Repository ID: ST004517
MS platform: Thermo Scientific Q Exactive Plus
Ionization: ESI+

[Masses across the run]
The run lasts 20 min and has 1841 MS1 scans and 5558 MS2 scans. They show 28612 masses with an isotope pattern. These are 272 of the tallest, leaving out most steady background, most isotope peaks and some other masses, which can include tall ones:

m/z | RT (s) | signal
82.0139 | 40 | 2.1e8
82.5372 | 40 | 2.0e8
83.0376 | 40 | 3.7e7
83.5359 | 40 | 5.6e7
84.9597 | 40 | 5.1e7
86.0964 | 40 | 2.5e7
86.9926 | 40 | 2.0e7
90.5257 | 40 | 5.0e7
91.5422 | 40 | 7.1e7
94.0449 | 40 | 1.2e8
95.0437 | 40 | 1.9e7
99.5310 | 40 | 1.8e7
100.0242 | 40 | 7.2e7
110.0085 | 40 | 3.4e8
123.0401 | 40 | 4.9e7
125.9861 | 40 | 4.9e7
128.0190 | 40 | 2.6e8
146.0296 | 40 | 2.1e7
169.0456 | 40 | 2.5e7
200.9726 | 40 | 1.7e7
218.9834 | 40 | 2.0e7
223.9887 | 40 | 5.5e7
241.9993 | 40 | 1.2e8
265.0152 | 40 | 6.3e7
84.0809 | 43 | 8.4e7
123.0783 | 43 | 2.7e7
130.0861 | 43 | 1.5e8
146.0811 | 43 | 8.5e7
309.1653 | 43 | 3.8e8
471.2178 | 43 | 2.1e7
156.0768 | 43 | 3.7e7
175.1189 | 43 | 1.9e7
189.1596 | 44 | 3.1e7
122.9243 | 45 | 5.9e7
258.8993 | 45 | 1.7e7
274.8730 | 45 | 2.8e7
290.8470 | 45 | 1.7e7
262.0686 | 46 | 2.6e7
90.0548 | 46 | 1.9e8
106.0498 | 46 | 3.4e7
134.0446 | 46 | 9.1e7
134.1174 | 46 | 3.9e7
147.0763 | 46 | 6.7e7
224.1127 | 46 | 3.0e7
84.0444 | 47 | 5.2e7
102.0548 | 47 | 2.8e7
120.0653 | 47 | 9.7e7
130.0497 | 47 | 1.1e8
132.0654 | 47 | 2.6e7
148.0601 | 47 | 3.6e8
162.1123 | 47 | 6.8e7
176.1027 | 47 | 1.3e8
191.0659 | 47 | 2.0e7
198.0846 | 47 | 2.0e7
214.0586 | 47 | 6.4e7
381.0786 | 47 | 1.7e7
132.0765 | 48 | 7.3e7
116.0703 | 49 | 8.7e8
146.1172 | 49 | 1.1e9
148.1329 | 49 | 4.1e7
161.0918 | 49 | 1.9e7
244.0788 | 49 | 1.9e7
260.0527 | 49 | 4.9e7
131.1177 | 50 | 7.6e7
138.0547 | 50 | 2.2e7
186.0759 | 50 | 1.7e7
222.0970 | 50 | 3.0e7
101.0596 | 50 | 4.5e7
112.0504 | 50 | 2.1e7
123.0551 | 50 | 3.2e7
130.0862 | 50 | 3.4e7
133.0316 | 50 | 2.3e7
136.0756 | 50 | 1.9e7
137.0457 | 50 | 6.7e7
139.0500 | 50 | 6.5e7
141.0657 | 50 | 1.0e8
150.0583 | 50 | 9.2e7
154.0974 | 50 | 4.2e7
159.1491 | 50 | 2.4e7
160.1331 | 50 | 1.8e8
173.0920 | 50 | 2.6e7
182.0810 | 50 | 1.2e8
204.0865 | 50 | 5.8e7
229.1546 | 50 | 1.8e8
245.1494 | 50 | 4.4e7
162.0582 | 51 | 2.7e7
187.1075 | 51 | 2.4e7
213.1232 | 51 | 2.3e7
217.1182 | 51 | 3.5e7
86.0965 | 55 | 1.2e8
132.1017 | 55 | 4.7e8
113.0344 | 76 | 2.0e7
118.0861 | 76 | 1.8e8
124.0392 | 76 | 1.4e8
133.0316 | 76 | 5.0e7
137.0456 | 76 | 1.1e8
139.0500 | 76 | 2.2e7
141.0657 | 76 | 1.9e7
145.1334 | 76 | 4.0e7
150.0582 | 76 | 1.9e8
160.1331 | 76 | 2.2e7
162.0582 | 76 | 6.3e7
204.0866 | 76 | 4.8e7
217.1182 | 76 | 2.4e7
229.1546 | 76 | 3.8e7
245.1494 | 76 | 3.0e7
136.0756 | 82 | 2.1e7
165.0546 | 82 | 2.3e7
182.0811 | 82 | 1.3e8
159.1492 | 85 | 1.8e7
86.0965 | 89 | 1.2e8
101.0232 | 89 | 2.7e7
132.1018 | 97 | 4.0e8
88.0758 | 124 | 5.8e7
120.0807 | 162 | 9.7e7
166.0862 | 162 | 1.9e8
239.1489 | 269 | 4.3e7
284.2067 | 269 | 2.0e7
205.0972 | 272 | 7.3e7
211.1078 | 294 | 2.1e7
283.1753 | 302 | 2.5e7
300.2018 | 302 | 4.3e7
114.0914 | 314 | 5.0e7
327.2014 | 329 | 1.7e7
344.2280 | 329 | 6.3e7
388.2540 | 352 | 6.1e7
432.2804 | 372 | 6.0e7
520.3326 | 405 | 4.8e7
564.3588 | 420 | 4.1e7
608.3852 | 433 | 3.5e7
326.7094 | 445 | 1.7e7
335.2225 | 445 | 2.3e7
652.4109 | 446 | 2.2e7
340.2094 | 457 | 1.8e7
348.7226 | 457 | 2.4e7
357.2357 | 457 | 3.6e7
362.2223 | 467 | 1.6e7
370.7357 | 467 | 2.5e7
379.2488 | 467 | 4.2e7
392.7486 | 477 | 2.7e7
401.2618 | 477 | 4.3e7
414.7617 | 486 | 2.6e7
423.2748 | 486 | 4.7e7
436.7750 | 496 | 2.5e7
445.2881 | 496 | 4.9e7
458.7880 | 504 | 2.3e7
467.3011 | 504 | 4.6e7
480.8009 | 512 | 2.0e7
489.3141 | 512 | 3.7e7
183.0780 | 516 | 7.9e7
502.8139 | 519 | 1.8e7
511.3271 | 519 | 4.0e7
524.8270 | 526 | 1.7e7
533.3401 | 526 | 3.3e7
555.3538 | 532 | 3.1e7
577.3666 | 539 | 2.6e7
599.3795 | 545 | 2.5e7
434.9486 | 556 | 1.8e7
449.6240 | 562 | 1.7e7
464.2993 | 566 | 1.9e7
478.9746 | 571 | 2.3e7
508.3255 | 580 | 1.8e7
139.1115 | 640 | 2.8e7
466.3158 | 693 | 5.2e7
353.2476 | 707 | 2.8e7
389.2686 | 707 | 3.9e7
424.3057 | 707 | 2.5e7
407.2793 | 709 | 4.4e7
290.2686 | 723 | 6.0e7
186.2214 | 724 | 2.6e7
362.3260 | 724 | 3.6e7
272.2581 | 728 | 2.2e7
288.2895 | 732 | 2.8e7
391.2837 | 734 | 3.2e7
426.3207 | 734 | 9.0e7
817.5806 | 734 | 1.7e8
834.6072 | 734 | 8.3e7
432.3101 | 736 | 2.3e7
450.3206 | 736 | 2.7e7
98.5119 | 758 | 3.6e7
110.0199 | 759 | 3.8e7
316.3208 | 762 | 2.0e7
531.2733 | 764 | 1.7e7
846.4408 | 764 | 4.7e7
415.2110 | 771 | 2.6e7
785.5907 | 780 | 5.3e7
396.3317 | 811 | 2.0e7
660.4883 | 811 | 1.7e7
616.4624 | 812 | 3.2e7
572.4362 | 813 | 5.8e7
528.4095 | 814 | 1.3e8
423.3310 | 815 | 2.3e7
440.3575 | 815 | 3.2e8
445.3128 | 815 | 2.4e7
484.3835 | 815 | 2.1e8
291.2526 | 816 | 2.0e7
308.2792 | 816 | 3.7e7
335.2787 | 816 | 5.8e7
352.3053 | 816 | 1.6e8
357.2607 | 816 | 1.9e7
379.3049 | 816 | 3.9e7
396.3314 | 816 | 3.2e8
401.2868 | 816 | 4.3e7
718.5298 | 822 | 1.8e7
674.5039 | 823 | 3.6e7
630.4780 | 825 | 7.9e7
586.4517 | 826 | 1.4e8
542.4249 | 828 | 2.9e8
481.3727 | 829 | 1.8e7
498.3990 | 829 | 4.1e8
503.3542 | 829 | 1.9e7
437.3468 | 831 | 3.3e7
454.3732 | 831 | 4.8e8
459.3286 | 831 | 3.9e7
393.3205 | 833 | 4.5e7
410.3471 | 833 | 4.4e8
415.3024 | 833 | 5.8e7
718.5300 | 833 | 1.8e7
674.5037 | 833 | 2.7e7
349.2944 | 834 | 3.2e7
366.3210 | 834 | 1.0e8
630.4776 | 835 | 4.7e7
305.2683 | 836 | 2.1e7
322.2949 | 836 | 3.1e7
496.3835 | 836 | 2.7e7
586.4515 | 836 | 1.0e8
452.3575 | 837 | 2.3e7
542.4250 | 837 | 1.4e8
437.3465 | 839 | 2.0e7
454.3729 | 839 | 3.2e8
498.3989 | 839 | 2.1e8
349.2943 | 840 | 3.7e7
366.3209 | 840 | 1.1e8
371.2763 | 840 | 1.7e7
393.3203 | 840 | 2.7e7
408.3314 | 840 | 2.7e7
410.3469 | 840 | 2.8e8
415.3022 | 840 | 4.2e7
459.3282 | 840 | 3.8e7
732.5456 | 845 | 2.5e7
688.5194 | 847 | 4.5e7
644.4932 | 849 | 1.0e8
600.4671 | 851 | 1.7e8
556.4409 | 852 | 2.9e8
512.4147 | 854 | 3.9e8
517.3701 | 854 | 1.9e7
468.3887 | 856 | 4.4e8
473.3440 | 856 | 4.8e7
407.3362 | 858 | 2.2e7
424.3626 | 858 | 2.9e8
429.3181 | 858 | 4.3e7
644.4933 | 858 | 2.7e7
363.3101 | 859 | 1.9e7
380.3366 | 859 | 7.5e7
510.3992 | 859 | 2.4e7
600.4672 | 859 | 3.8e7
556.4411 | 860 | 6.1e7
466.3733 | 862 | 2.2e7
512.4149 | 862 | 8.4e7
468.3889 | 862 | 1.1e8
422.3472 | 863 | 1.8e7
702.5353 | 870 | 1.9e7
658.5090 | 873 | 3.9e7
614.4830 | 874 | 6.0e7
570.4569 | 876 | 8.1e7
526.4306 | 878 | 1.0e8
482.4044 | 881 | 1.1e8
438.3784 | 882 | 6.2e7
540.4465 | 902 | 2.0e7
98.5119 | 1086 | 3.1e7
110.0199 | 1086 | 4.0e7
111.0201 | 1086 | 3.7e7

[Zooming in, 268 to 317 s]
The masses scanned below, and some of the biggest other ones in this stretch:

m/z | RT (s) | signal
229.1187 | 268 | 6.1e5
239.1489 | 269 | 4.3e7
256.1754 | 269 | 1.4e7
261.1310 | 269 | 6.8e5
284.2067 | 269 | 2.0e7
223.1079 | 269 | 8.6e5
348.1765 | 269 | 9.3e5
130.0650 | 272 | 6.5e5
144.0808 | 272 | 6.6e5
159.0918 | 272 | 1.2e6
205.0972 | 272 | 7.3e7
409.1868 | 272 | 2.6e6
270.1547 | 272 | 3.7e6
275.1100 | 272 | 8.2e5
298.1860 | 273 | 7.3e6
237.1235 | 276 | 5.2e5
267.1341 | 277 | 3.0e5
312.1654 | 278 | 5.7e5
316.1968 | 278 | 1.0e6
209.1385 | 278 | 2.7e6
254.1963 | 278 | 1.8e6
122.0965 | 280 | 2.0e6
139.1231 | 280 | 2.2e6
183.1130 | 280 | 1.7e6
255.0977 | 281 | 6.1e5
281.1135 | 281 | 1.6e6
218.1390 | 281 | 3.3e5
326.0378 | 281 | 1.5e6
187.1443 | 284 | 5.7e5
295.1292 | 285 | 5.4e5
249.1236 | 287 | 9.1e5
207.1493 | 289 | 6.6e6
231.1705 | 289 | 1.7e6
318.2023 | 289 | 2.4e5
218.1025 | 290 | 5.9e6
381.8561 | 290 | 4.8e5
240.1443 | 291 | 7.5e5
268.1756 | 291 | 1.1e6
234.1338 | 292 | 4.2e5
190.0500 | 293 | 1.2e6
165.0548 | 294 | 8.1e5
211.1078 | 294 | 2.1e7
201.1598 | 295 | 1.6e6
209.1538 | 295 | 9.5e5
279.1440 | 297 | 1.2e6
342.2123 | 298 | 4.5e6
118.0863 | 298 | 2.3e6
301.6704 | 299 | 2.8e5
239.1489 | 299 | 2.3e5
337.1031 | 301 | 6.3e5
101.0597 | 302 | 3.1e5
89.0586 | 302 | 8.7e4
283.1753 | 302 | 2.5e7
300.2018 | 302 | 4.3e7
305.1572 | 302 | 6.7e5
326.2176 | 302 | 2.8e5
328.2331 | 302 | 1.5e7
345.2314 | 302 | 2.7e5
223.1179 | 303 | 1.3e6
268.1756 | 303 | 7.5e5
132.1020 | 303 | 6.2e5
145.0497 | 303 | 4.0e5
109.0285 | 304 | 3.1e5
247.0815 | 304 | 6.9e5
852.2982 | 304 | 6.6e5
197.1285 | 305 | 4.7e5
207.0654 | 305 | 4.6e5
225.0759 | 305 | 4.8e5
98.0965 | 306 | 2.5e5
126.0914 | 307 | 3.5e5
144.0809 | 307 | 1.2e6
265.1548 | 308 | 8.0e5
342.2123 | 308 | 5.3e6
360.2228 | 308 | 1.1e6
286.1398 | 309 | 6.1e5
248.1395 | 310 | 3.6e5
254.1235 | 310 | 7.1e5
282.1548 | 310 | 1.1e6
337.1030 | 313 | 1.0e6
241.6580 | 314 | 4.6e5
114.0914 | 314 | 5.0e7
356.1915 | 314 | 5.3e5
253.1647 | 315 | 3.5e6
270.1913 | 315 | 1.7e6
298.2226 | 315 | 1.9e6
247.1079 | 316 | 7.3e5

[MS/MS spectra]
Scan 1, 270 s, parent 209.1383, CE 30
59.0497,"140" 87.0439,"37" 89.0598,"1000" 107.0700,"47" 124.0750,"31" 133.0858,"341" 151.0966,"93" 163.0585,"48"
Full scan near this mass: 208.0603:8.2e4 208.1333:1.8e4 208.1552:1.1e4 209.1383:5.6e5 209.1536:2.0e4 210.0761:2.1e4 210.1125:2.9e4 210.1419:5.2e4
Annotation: The ion is C9H21O5+. (p = 1.00).
Peaks:
- 59.0497 = C3H7O+
- 89.0598 = C4H9O2+
- 107.0700 = C4H11O3+
- 151.0966 = C6H15O4+ (loss of C3H6O)

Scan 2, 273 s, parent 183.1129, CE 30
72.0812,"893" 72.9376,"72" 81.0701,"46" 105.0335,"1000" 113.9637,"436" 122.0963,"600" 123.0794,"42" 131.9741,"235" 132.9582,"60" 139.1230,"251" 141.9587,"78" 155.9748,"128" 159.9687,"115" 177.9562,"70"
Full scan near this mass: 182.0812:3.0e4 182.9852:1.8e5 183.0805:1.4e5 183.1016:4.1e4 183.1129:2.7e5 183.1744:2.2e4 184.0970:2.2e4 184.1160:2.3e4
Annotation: The ion is C9H15N2O2+. This ion alone may not settle the call. (p = 0.98).
Peaks:
- 72.0812 = C4H10N+
- 81.0701 = C6H9+
- 105.0335 = C7H5O+
- 122.0963 = C8H12N+ (loss of CH3NO2)
- 139.1230 = C8H15N2+ (loss of CO2)

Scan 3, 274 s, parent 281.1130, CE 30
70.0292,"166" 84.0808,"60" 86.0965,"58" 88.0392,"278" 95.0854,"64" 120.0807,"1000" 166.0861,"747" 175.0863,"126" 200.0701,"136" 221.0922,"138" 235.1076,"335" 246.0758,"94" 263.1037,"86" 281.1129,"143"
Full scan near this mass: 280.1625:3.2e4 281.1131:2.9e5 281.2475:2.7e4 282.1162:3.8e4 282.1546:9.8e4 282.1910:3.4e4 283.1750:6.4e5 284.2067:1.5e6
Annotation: Asp-Phe, C13H16N2O5, [M+H]+, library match (level 2). SMILES NC(CC(=O)O)C(=O)NC(Cc1ccccc1)C(=O)O.
Peaks:
- 70.0292 = C3H4NO+
- 88.0392 = C3H6NO2+
- 120.0807 = C8H10N+ phenylalanine immonium
- 166.0861 = C9H12NO2+
- 175.0863 = C10H11N2O+
- 200.0701 = C12H10NO2+
- 221.0922 = C11H13N2O3+ (loss of C2H4O2)
- 235.1076 = C12H15N2O3+ (loss of CH2O2)
- 246.0758 = C13H12NO4+ (loss of H2O + NH3)
- 263.1037 = C13H15N2O4+ (loss of H2O)
- 281.1129 = C13H17N2O5+ (precursor)

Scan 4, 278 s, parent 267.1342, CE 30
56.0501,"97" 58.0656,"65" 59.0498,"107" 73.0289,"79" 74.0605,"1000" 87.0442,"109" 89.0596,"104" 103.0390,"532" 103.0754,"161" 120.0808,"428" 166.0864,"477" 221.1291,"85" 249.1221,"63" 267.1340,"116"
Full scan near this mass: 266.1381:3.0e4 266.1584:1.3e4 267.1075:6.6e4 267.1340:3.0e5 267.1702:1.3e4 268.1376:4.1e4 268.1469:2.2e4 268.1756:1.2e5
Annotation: Level 3: C13H18N2O4 | [M+H]+ | H-Thr-Phe-OH or isomer | CC(O)C(N)C(=O)NC(Cc1ccccc1)C(=O)O.
Peaks:
- 56.0501 = C3H6N+
- 58.0656 = C3H8N+
- 73.0289 = C3H5O2+
- 74.0605 = C3H8NO+
- 120.0808 = C8H10N+
- 166.0864 = C9H12NO2+
- 221.1291 = C12H17N2O2+ (loss of CH2O2)
- 267.1340 = C13H19N2O4+ (precursor)

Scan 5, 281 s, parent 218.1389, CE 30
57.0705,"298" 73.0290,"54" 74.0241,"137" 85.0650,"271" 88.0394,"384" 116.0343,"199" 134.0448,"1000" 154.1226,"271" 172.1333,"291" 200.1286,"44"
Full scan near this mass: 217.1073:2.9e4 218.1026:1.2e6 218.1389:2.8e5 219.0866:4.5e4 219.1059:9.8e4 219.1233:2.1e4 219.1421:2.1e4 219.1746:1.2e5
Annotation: The ion is C10H20NO4+. (p = 1.00). Class: Carboxylic acids and derivatives.
Peaks:
- 57.0705 = C4H9+
- 73.0290 = C3H5O2+
- 74.0241 = C2H4NO2+
- 85.0650 = C5H9O+
- 88.0394 = C3H6NO2+
- 116.0343 = C4H6NO3+
- 134.0448 = C4H8NO4+ (loss of C6H12)
- 154.1226 = C9H16NO+ (loss of CH2O2 + H2O)
- 172.1333 = C9H18NO2+ (loss of CH2O2)
- 200.1286 = C10H18NO3+ (loss of H2O)

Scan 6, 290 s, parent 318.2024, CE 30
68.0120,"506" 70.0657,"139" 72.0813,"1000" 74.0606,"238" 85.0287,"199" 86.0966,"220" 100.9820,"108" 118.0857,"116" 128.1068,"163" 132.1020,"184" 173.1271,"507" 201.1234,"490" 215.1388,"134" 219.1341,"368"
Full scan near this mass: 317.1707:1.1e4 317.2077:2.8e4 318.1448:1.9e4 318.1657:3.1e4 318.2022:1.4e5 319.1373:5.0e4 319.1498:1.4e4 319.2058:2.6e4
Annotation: Likely formula C14H27N3O5 ([M+H]+, ion C14H28N3O5+). (p = 0.95).
Chance of each structure for C14H27N3O5 [M+H]+:
- Val-Thr-Val, CC(C)C(N)C(=O)NC(C(=O)NC(C(=O)O)C(C)C)C(C)O: 49%
- none of these: 51%
Peaks:
- 70.0657 = C4H8N+
- 72.0813 = C4H10N+
- 74.0606 = C3H8NO+
- 85.0287 = C4H5O2+
- 86.0966 = C5H12N+
- 118.0857 = C5H12NO2+
- 128.1068 = C7H14NO+
- 132.1020 = C6H14NO2+
- 201.1234 = C9H17N2O3+
- 215.1388 = C10H19N2O3+
- 219.1341 = C9H19N2O4+ (loss of C5H9NO)

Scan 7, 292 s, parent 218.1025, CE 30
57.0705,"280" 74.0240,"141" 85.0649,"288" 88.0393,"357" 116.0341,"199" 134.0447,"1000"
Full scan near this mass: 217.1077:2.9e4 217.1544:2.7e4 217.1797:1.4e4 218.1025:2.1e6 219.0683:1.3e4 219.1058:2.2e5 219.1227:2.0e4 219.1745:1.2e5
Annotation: Likely formula C9H15NO5 ([M+H]+, ion C9H16NO5+). (p = 0.99).
Chance of each structure for C9H15NO5 [M+H]+:
- 2-(pentanoylamino)butanedioic acid, CCCCC(=O)NC(CC(=O)O)C(=O)O (in silico): 23%
- none of these: 77%
Peaks:
- 57.0705 = C4H9+
- 74.0240 = C2H4NO2+
- 85.0649 = C5H9O+
- 88.0393 = C3H6NO2+
- 116.0341 = C4H6NO3+
- 134.0447 = C4H8NO4+ (loss of C5H8O)

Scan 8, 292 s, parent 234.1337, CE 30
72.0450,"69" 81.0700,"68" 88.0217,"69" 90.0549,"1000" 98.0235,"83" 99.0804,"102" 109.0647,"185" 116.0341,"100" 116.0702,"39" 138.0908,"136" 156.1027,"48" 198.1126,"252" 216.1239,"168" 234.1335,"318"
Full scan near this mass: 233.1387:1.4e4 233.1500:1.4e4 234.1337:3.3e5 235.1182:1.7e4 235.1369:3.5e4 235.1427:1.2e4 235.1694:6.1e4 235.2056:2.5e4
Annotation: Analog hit: pantothenic acid | CC(C)(CO)C(O)C(=O)NCCC(=O)O | [M+H]+ | delta +14.0157 | +CH2. Ion C10H20NO5+, neutral C10H19NO5. The formula is firmer than the structure.
Peaks:
- 72.0450 = C3H6NO+
- 81.0700 = C6H9+
- 90.0549 = C3H8NO2+
- 98.0235 = C4H4NO2+
- 99.0804 = C6H11O+
- 109.0647 = C7H9O+
- 116.0341 = C4H6NO3+
- 138.0908 = C8H12NO+
- 156.1027 = C8H14NO2+ (loss of C2H6O3)
- 198.1126 = C10H16NO3+ (loss of 2 H2O)
- 216.1239 = C10H18NO4+ (loss of H2O)
- 234.1335 = C10H20NO5+ (precursor)

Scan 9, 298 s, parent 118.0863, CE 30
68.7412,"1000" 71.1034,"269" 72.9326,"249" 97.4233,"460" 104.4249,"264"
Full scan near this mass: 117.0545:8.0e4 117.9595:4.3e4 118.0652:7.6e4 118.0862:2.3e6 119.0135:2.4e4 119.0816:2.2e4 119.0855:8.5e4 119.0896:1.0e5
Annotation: The ion is C5H12NO2+. A better scan would help confirm this. Much of the strong signal is not assigned to this ion.

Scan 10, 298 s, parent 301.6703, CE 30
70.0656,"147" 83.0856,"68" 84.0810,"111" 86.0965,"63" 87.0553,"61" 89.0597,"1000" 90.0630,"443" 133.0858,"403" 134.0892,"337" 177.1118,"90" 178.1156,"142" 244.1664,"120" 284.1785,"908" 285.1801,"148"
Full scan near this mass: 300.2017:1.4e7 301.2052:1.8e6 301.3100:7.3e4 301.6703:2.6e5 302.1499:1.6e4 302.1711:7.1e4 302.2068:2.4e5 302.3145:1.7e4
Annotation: Fragments with one fitting formula: 89.0597 C4H9O2+, 87.0553 C3H7N2O+, 86.0965 C5H12N+, 84.0810 C5H10N+, 83.0856 C6H11+, 70.0656 C4H8N+. The spectrum may be mixed.

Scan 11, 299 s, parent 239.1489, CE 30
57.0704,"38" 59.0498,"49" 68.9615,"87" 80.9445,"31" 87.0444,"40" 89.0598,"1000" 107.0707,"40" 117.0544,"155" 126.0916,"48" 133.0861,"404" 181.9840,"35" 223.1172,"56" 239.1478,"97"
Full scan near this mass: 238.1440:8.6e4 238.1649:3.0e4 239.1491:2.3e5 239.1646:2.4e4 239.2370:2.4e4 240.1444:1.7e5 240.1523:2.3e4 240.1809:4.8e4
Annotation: Likely pentaethylene glycol, OCCOCCOCCOCCOCCO (C10H22O6, [M+H]+). (p = 0.75). Class: Organooxygen compounds.
Chance of each structure for C10H22O6 [M+H]+:
- pentaethylene glycol, OCCOCCOCCOCCOCCO: 75%
- none of these: 25%
Peaks:
- 59.0498 = C3H7O+
- 87.0444 = C4H7O2+
- 89.0598 = C4H9O2+
- 107.0707 = C4H11O3+
- 117.0544 = C5H9O3+
- 223.1172 = C9H19O6+ (loss of CH4)
- 239.1478 = C10H23O6+ (precursor)

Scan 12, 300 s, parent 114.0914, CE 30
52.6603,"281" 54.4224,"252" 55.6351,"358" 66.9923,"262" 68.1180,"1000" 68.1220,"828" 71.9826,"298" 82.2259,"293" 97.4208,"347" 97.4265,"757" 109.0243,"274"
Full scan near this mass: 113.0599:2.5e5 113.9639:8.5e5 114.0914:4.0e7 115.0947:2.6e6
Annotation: Best ion formula, uncertain: C6H12NO+. Much of the strong signal is not assigned to this ion.

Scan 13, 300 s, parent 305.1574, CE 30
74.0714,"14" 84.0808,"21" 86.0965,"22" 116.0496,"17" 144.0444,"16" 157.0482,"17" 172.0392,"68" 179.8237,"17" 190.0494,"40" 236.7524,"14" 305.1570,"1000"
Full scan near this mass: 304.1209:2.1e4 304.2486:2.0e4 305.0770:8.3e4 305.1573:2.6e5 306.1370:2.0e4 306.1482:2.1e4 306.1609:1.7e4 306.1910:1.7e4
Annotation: [M+H]+ of C17H21NO4; best candidate, uncertain: fenoterol, CC(Cc1ccc(O)cc1)NCC(O)c1cc(O)cc(O)c1. What was isolated is the M+1 isotope of that ion. (p = 0.52)

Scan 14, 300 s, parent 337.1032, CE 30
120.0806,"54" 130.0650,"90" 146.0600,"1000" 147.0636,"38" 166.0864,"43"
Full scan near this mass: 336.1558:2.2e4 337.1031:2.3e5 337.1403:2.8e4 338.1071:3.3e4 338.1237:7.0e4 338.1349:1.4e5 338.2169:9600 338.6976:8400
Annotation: Best formula C15H16N2O7 as [M+H]+; not identified further.
Peaks:
- 120.0806 = C8H10N+
- 130.0650 = C9H8N+
- 146.0600 = C9H8NO+
- 166.0864 = C9H12NO2+

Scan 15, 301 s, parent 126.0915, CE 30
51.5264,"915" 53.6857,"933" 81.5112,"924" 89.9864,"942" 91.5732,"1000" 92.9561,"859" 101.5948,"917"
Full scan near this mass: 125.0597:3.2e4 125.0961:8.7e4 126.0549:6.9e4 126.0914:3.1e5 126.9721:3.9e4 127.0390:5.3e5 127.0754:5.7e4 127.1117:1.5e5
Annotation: Best ion formula, uncertain: C7H12NO+. A better scan would help confirm this. Much of the strong signal is not assigned to this ion.

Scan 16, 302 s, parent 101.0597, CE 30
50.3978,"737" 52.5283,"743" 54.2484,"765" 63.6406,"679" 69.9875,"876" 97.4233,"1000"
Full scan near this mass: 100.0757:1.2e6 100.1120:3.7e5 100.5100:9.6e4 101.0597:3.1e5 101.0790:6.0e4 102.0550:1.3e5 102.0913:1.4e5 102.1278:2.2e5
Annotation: The ion is C5H9O2+. May be an in-source fragment. Much of the strong signal is not assigned to this ion. The spectrum may be mixed.

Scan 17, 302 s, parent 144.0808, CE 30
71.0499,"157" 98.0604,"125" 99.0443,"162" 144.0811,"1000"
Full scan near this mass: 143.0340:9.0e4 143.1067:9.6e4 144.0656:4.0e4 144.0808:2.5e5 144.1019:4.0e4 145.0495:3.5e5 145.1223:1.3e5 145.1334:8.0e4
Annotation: Best ion formula, uncertain: C10H10N+. A better scan would help confirm this.

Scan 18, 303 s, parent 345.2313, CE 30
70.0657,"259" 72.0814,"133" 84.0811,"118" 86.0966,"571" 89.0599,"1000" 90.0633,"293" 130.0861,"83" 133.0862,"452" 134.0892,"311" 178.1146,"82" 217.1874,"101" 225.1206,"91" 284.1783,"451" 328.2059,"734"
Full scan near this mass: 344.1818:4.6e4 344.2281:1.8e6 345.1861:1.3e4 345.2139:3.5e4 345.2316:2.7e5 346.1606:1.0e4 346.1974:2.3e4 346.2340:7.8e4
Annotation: The ion is C14H34NO8+. (p = 0.98) Class: Organooxygen compounds. What was isolated is the M+1 isotope of that ion.

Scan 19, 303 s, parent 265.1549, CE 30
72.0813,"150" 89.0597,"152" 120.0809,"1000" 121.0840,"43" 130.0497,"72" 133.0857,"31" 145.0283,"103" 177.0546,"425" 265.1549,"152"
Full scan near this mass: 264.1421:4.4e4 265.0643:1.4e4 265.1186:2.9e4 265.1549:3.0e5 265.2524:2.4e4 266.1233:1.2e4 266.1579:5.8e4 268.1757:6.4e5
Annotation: Likely Phenylalanylvaline, CC(C)C(NC(=O)C(N)Cc1ccccc1)C(=O)O or a close isomer (C14H20N2O3, [M+H]+). (p = 0.80). Class: Carboxylic acids and derivatives.
Chance of each structure for C14H20N2O3 [M+H]+:
- Phenylalanylvaline, CC(C)C(NC(=O)C(N)Cc1ccccc1)C(=O)O: 49%
- none of these: 51%
Peaks:
- 72.0813 = C4H10N+
- 120.0809 = C8H10N+
- 130.0497 = C5H8NO3+
- 145.0283 = C9H5O2+
- 177.0546 = C10H9O3+ (loss of C4H12N2)
- 265.1549 = C14H21N2O3+ (precursor)

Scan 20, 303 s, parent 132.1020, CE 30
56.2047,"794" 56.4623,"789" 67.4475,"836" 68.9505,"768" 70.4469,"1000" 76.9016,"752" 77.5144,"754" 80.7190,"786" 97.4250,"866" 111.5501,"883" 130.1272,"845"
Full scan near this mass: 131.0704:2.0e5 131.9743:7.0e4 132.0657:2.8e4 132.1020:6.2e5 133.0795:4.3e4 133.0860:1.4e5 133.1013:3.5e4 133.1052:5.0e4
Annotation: The ion is C6H14NO2+. Much of the strong signal is not assigned to this ion.

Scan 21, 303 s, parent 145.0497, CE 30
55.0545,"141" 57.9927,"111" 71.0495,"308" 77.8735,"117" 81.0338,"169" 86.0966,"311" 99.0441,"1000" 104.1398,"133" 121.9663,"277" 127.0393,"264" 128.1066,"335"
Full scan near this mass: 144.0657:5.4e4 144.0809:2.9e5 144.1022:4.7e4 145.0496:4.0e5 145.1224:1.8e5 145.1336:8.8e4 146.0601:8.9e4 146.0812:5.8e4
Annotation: Neutral losses: H2O to 127.0393, CH2O2 to 99.0441, CH2O2 + H2O to 81.0338, C2H2O3 to 71.0495. Fragments with one fitting formula: 127.0393 C6H7O3+, 99.0441 C5H7O2+, 81.0338 C5H5O+, 71.0495 C4H7O+, 55.0545 C4H7+.

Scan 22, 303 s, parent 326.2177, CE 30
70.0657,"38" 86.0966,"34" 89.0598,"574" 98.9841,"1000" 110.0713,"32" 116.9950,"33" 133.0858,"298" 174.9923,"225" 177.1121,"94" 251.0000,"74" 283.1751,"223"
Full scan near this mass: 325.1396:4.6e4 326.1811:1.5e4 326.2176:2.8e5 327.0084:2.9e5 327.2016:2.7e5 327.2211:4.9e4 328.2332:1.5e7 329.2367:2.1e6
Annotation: Best ion formula, uncertain: C14H32NO7+. Much of the strong signal is not assigned to this ion.

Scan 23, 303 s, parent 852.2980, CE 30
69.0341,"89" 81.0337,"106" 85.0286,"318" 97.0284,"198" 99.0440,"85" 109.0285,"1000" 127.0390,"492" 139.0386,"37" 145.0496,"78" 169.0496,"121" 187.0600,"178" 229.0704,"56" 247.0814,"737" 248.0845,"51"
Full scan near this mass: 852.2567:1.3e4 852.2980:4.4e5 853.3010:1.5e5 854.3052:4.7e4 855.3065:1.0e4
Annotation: Likely formula C32H50O25 ([M+NH4]+, ion C32H54NO25+). (p = 0.93). Class: Organooxygen compounds.
Peaks:
- 69.0341 = C4H5O+
- 81.0337 = C5H5O+
- 85.0286 = C4H5O2+
- 97.0284 = C5H5O2+
- 99.0440 = C5H7O2+
- 109.0285 = C6H5O2+
- 127.0390 = C6H7O3+
- 145.0496 = C6H9O4+
- 169.0496 = C8H9O4+
- 187.0600 = C8H11O5+
- 229.0704 = C10H13O6+
- 247.0814 = C10H15O7+

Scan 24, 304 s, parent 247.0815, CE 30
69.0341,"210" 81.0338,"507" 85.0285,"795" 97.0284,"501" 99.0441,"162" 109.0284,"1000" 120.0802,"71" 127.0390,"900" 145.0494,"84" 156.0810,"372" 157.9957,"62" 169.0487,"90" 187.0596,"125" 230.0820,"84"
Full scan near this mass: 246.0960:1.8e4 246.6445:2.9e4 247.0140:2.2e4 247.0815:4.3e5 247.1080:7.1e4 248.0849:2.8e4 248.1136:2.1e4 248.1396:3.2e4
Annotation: Appears at about the same time as scan 23, which has this ion among its fragments, so it may be a piece formed before the scan. Without that clue: The ion is C10H15O7+. (p = 1.00).
Chance of each structure:
- CC(=O)OC1C2COC(O2)C(OC(C)=O)C1O as [M+H]+: 9%
- cellulose acetate, CC(=O)OCC1OC(O)C(OC(C)=O)C(O)C1O as [M+H-H2O]+: 5%
- CC(=O)OC1C2OCC(O2)C(O)C1OC(C)=O as [M+H]+: 4%
- CC(=O)OCC1OC(O)(COC(C)=O)C(O)C1O as [M+H-H2O]+: 4%
- none of these: 78%
Peaks:
- 69.0341 = C4H5O+
- 81.0338 = C5H5O+
- 85.0285 = C4H5O2+
- 97.0284 = C5H5O2+
- 99.0441 = C5H7O2+
- 109.0284 = C6H5O2+
- 127.0390 = C6H7O3+
- 145.0494 = C6H9O4+
- 169.0487 = C8H9O4+ (loss of C2H6O3)
- 187.0596 = C8H11O5+ (loss of C2H4O2)

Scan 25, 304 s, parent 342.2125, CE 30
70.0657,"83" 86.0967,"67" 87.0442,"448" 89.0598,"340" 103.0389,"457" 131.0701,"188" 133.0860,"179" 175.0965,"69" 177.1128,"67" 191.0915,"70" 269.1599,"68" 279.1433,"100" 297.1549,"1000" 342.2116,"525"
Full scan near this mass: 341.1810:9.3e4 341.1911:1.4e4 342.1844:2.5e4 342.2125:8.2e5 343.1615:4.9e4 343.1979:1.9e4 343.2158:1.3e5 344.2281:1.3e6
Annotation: Tentatively CCOC(=O)COCCOCCOCCOCCOCCO or a related isomer (C14H28O8, [M+NH4]+). (p = 0.51).
Chance of each structure for C14H28O8 [M+NH4]+:
- CCOC(=O)COCCOCCOCCOCCOCCO: 42%
- none of these: 58%
Peaks:
- 87.0442 = C4H7O2+
- 89.0598 = C4H9O2+
- 103.0389 = C4H7O3+
- 131.0701 = C6H11O3+
- 175.0965 = C8H15O4+
- 177.1128 = C8H17O4+
- 269.1599 = C11H25O7+ (loss of C3H7NO)
- 279.1433 = C12H23O7+
- 297.1549 = C12H25O8+ (loss of C2H7N)
- 342.2116 = C14H32NO8+ (precursor)

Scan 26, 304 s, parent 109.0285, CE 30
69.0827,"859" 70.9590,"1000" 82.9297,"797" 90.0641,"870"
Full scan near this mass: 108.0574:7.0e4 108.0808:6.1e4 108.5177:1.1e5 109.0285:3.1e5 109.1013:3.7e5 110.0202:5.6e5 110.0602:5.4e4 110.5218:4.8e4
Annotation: Elutes with scan 23, whose fragments include this mass, so it may be a piece formed before the scan. Going by this scan only: Best ion formula, uncertain: C6H5O2+. Much of the strong signal is not assigned to this ion. The spectrum may be mixed.

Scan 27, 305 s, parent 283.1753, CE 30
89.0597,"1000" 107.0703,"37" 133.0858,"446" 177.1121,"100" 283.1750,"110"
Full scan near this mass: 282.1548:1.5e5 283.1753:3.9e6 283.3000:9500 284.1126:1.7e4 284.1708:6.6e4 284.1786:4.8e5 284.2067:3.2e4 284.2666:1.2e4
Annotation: [M+H]+ of Hexaethylene glycol (C12H26O7); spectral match. OCCOCCOCCOCCOCCOCCO.
Peaks:
- 89.0597 = C4H9O2+
- 177.1121 = C8H17O4+
- 283.1750 = C12H27O7+ (precursor)

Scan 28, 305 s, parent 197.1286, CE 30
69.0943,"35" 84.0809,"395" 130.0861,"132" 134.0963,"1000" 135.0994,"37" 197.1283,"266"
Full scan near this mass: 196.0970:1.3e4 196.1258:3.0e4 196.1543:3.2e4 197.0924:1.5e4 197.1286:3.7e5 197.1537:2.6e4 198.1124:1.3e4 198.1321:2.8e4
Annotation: Likely alpha-Amino-1H-pyrrole-1-hexanoic acid, NC(CCCCn1cccc1)C(=O)O (C10H16N2O2, [M+H]+). (p = 0.70). Class: Carboxylic acids and derivatives.
Chance of each structure for C10H16N2O2 [M+H]+:
- alpha-Amino-1H-pyrrole-1-hexanoic acid, NC(CCCCn1cccc1)C(=O)O: 70%
- none of these: 30%
Peaks:
- 84.0809 = C5H10N+
- 130.0861 = C6H12NO2+ (loss of C4H5N)
- 134.0963 = C9H12N+ (loss of CH5NO2)
- 197.1283 = C10H17N2O2+ (precursor)

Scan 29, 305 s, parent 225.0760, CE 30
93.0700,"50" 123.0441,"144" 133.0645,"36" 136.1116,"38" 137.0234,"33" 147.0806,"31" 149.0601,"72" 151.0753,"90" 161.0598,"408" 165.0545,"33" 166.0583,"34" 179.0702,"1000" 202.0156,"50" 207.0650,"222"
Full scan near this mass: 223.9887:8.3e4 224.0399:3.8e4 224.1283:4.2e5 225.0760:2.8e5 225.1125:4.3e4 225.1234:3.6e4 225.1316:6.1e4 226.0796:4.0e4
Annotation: Likely formula C11H12O5 ([M+H]+, ion C11H13O5+). (p = 0.96).
Peaks:
- 93.0700 = C7H9+
- 123.0441 = C7H7O2+
- 149.0601 = C9H9O2+ (loss of C2H4O3)
- 151.0753 = C9H11O2+ (loss of C2H2O3)
- 161.0598 = C10H9O2+ (loss of CH2O2 + H2O)
- 179.0702 = C10H11O3+ (loss of CH2O2)
- 207.0650 = C11H11O4+ (loss of H2O)

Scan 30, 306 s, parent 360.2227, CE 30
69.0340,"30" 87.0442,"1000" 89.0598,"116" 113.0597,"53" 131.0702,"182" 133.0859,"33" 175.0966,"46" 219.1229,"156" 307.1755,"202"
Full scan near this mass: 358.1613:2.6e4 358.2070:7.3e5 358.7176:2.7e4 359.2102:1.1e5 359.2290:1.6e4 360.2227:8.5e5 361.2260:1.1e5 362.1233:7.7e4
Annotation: Best ion formula, uncertain: C14H34NO9+. (p = 0.58).
Peaks:
- 87.0442 = C4H7O2+
- 89.0598 = C4H9O2+
- 113.0597 = C6H9O2+
- 131.0702 = C6H11O3+
- 175.0966 = C8H15O4+
- 307.1755 = C14H27O7+ (loss of 2 H2O + NH3)

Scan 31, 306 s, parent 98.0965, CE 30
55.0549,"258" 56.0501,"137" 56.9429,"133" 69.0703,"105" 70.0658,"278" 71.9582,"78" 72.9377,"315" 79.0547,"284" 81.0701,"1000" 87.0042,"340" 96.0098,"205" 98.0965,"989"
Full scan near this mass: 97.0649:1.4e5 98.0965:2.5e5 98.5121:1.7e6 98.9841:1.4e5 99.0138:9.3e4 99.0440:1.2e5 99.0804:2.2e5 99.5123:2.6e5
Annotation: The ion is C6H12N+. (p = 0.99).
Peaks:
- 55.0549 = C4H7+ (loss of C2H5N)
- 56.0501 = C3H6N+ (loss of C3H6)
- 69.0703 = C5H9+ (loss of CH3N)
- 70.0658 = C4H8N+ (loss of C2H4)
- 81.0701 = C6H9+ (loss of NH3)
- 98.0965 = C6H12N+ (precursor)

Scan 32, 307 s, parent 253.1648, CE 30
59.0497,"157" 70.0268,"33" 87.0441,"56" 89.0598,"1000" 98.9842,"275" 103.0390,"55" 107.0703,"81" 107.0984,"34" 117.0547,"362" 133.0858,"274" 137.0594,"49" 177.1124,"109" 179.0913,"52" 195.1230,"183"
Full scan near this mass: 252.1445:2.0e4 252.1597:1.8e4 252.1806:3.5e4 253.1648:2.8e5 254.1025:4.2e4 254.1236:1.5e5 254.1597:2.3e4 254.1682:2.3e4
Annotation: Likely formula C11H24O6 ([M+H]+, ion C11H25O6+). (p = 0.99).
Peaks:
- 59.0497 = C3H7O+
- 87.0441 = C4H7O2+
- 89.0598 = C4H9O2+
- 103.0390 = C4H7O3+
- 107.0703 = C4H11O3+
- 117.0547 = C5H9O3+
- 137.0594 = C8H9O2+
- 177.1124 = C8H17O4+ (loss of C3H8O2)
- 179.0913 = C7H15O5+ (loss of C4H10O)
- 195.1230 = C8H19O5+ (loss of C3H6O)

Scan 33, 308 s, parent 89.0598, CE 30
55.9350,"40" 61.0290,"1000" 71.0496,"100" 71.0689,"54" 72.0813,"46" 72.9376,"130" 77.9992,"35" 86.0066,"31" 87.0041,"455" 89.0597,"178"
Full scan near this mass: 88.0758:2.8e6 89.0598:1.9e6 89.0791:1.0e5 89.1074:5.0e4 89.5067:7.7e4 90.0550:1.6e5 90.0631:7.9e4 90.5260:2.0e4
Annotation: The ion is C4H9O2+. May be an in-source fragment. (p = 0.90).
Peaks:
- 61.0290 = C2H5O2+ (loss of C2H4)
- 71.0496 = C4H7O+ (loss of H2O)
- 89.0597 = C4H9O2+ (precursor)

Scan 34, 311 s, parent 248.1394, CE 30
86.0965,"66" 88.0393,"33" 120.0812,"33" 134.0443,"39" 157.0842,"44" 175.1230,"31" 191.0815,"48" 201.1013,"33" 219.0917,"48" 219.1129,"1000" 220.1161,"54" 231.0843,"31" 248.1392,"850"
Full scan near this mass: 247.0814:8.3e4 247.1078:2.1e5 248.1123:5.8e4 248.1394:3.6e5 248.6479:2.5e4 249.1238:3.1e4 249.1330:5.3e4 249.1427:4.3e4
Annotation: The ion is C13H18N3O2+. This ion alone may not settle the call. (p = 0.92).
Peaks:
- 86.0965 = C5H12N+
- 191.0815 = C10H11N2O2+ (loss of C3H7N)
- 219.1129 = C12H15N2O2+ (loss of CH3N)
- 248.1392 = C13H18N3O2+ (precursor)

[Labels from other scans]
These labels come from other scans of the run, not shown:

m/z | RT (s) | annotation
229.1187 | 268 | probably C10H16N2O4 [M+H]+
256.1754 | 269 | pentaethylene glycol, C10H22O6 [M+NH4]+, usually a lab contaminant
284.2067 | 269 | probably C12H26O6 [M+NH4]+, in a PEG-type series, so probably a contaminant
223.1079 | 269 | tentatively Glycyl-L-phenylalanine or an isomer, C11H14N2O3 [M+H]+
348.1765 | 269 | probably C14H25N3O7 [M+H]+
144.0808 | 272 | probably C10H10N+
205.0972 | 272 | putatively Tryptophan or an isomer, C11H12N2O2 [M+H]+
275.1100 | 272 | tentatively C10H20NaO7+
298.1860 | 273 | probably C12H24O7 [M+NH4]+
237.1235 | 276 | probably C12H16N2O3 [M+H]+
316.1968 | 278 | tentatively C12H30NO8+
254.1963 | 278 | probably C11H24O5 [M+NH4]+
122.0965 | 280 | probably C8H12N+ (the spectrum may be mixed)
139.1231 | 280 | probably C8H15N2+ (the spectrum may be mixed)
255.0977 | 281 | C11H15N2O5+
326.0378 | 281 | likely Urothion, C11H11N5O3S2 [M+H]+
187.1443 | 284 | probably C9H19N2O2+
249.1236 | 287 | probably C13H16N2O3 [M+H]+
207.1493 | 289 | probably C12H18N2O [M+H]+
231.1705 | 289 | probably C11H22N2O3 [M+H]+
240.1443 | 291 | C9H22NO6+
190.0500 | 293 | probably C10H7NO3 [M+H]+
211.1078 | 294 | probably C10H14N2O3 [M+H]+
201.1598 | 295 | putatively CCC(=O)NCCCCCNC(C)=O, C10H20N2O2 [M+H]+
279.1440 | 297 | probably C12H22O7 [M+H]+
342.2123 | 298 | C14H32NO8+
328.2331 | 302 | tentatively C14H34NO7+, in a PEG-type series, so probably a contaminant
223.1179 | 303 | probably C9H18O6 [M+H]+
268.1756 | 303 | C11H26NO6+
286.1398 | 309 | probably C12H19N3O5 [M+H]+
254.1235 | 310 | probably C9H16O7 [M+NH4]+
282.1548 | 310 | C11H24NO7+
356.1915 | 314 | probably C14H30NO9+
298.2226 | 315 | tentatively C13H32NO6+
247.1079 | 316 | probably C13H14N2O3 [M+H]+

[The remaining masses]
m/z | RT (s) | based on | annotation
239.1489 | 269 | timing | probably [M+H]+ of the molecule that gives 256.1754 (pentaethylene glycol), usually a lab contaminant
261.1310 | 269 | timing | probably [M+Na]+ of the molecule that gives 256.1754 (pentaethylene glycol), usually a lab contaminant
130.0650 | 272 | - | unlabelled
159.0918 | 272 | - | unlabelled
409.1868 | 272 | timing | probably [2M+H]+ of the molecule that gives 205.0972 (putatively Tryptophan or an isomer)
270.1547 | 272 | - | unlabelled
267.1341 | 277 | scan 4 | tentatively H-Thr-Phe-OH or an isomer, C13H18N2O4 [M+H]+
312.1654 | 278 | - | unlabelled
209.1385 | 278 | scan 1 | C9H21O5+
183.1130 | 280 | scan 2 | probably C9H15N2O2+
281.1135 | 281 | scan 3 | putatively Asp-Phe, C13H16N2O5 [M+H]+
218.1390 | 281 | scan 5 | C10H20NO4+
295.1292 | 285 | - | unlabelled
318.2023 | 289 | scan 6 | probably C14H27N3O5 [M+H]+
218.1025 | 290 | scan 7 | probably C9H15NO5 [M+H]+
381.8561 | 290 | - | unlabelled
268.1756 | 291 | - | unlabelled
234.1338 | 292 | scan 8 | probably C10H19NO5 [M+H]+
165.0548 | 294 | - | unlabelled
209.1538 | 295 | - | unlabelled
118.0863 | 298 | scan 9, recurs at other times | probably C5H12NO2+ (the spectrum may be mixed) (perhaps background, or a peak's tail)
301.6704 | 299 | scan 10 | unlabelled
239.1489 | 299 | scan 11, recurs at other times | likely pentaethylene glycol, C10H22O6 [M+H]+, usually a lab contaminant (perhaps background, or a peak's tail)
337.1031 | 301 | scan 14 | probably C15H16N2O7 [M+H]+
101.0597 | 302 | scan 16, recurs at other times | probably C5H9O2+ (the spectrum may be mixed) (perhaps background, or a peak's tail)
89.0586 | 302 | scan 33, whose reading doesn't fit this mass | unlabelled
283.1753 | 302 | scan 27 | putatively Hexaethylene glycol, C12H26O7 [M+H]+, usually a lab contaminant
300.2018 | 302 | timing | probably [M+NH4]+ of the molecule that gives 283.1753 (putatively Hexaethylene glycol), usually a lab contaminant
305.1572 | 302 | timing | probably [M+Na]+ of the molecule that gives 283.1753 (putatively Hexaethylene glycol), usually a lab contaminant
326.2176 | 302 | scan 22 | tentatively C14H32NO7+ (the spectrum may be mixed)
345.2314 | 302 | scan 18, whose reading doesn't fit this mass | unlabelled
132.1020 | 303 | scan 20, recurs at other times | probably C6H14NO2+ (the spectrum may be mixed) (perhaps background, or a peak's tail)
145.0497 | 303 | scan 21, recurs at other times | unlabelled (perhaps background, or a peak's tail)
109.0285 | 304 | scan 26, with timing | C6H5O2+, probably an in-source fragment of the molecule that gives 852.2982 (C32H50O25)
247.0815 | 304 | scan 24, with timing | C10H15O7+, probably an in-source fragment of the molecule that gives 852.2982 (C32H50O25)
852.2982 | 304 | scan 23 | probably C32H50O25 [M+NH4]+
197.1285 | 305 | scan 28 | likely alpha-Amino-1H-pyrrole-1-hexanoic acid, C10H16N2O2 [M+H]+
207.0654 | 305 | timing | probably [M+H-H2O]+ of the molecule that gives 225.0759 (C11H12O5)
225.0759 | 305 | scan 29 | probably C11H12O5 [M+H]+
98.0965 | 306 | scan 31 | C6H12N+
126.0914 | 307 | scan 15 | tentatively C7H12NO+ (the spectrum may be mixed)
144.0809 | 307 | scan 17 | tentatively C10H10N+
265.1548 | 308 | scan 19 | likely Phenylalanylvaline or an isomer, C14H20N2O3 [M+H]+
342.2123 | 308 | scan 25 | tentatively CCOC(=O)COCCOCCOCCOCCOCCO or an isomer, C14H28O8 [M+NH4]+, usually a lab contaminant
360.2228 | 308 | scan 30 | tentatively C14H34NO9+
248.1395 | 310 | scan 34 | probably C13H18N3O2+
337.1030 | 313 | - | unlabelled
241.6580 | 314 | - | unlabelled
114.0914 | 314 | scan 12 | tentatively C6H12NO+ (the spectrum may be mixed)
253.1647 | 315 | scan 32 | probably C11H24O6 [M+H]+
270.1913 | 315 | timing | probably [M+NH4]+ of the molecule that gives 253.1647 (C11H24O6)

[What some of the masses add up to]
- At 269 s, 3 masses probably come from one molecule, pentaethylene glycol (C10H22O6), usually a lab contaminant: 256.1754 [M+NH4]+, 239.1489 [M+H]+ and 261.1310 [M+Na]+.
- At 272 s, 2 masses probably come from one molecule, putatively Tryptophan or an isomer (C11H12N2O2): 205.0972 [M+H]+ and 409.1868 [2M+H]+.
- At 302 s, 3 masses probably come from one molecule, putatively Hexaethylene glycol (C12H26O7), usually a lab contaminant: 283.1753 [M+H]+, 305.1572 [M+Na]+ and 300.2018 [M+NH4]+.
- At 304 s, 3 masses probably come from one molecule, C32H50O25: 852.2982 [M+NH4]+, 109.0285 fragment and 247.0815 fragment.
- At 305 s, 2 masses probably come from one molecule, C11H12O5: 225.0759 [M+H]+ and 207.0654 [M+H-H2O]+.
- At 315 s, 2 masses probably come from one molecule, C11H24O6: 253.1647 [M+H]+ and 270.1913 [M+NH4]+.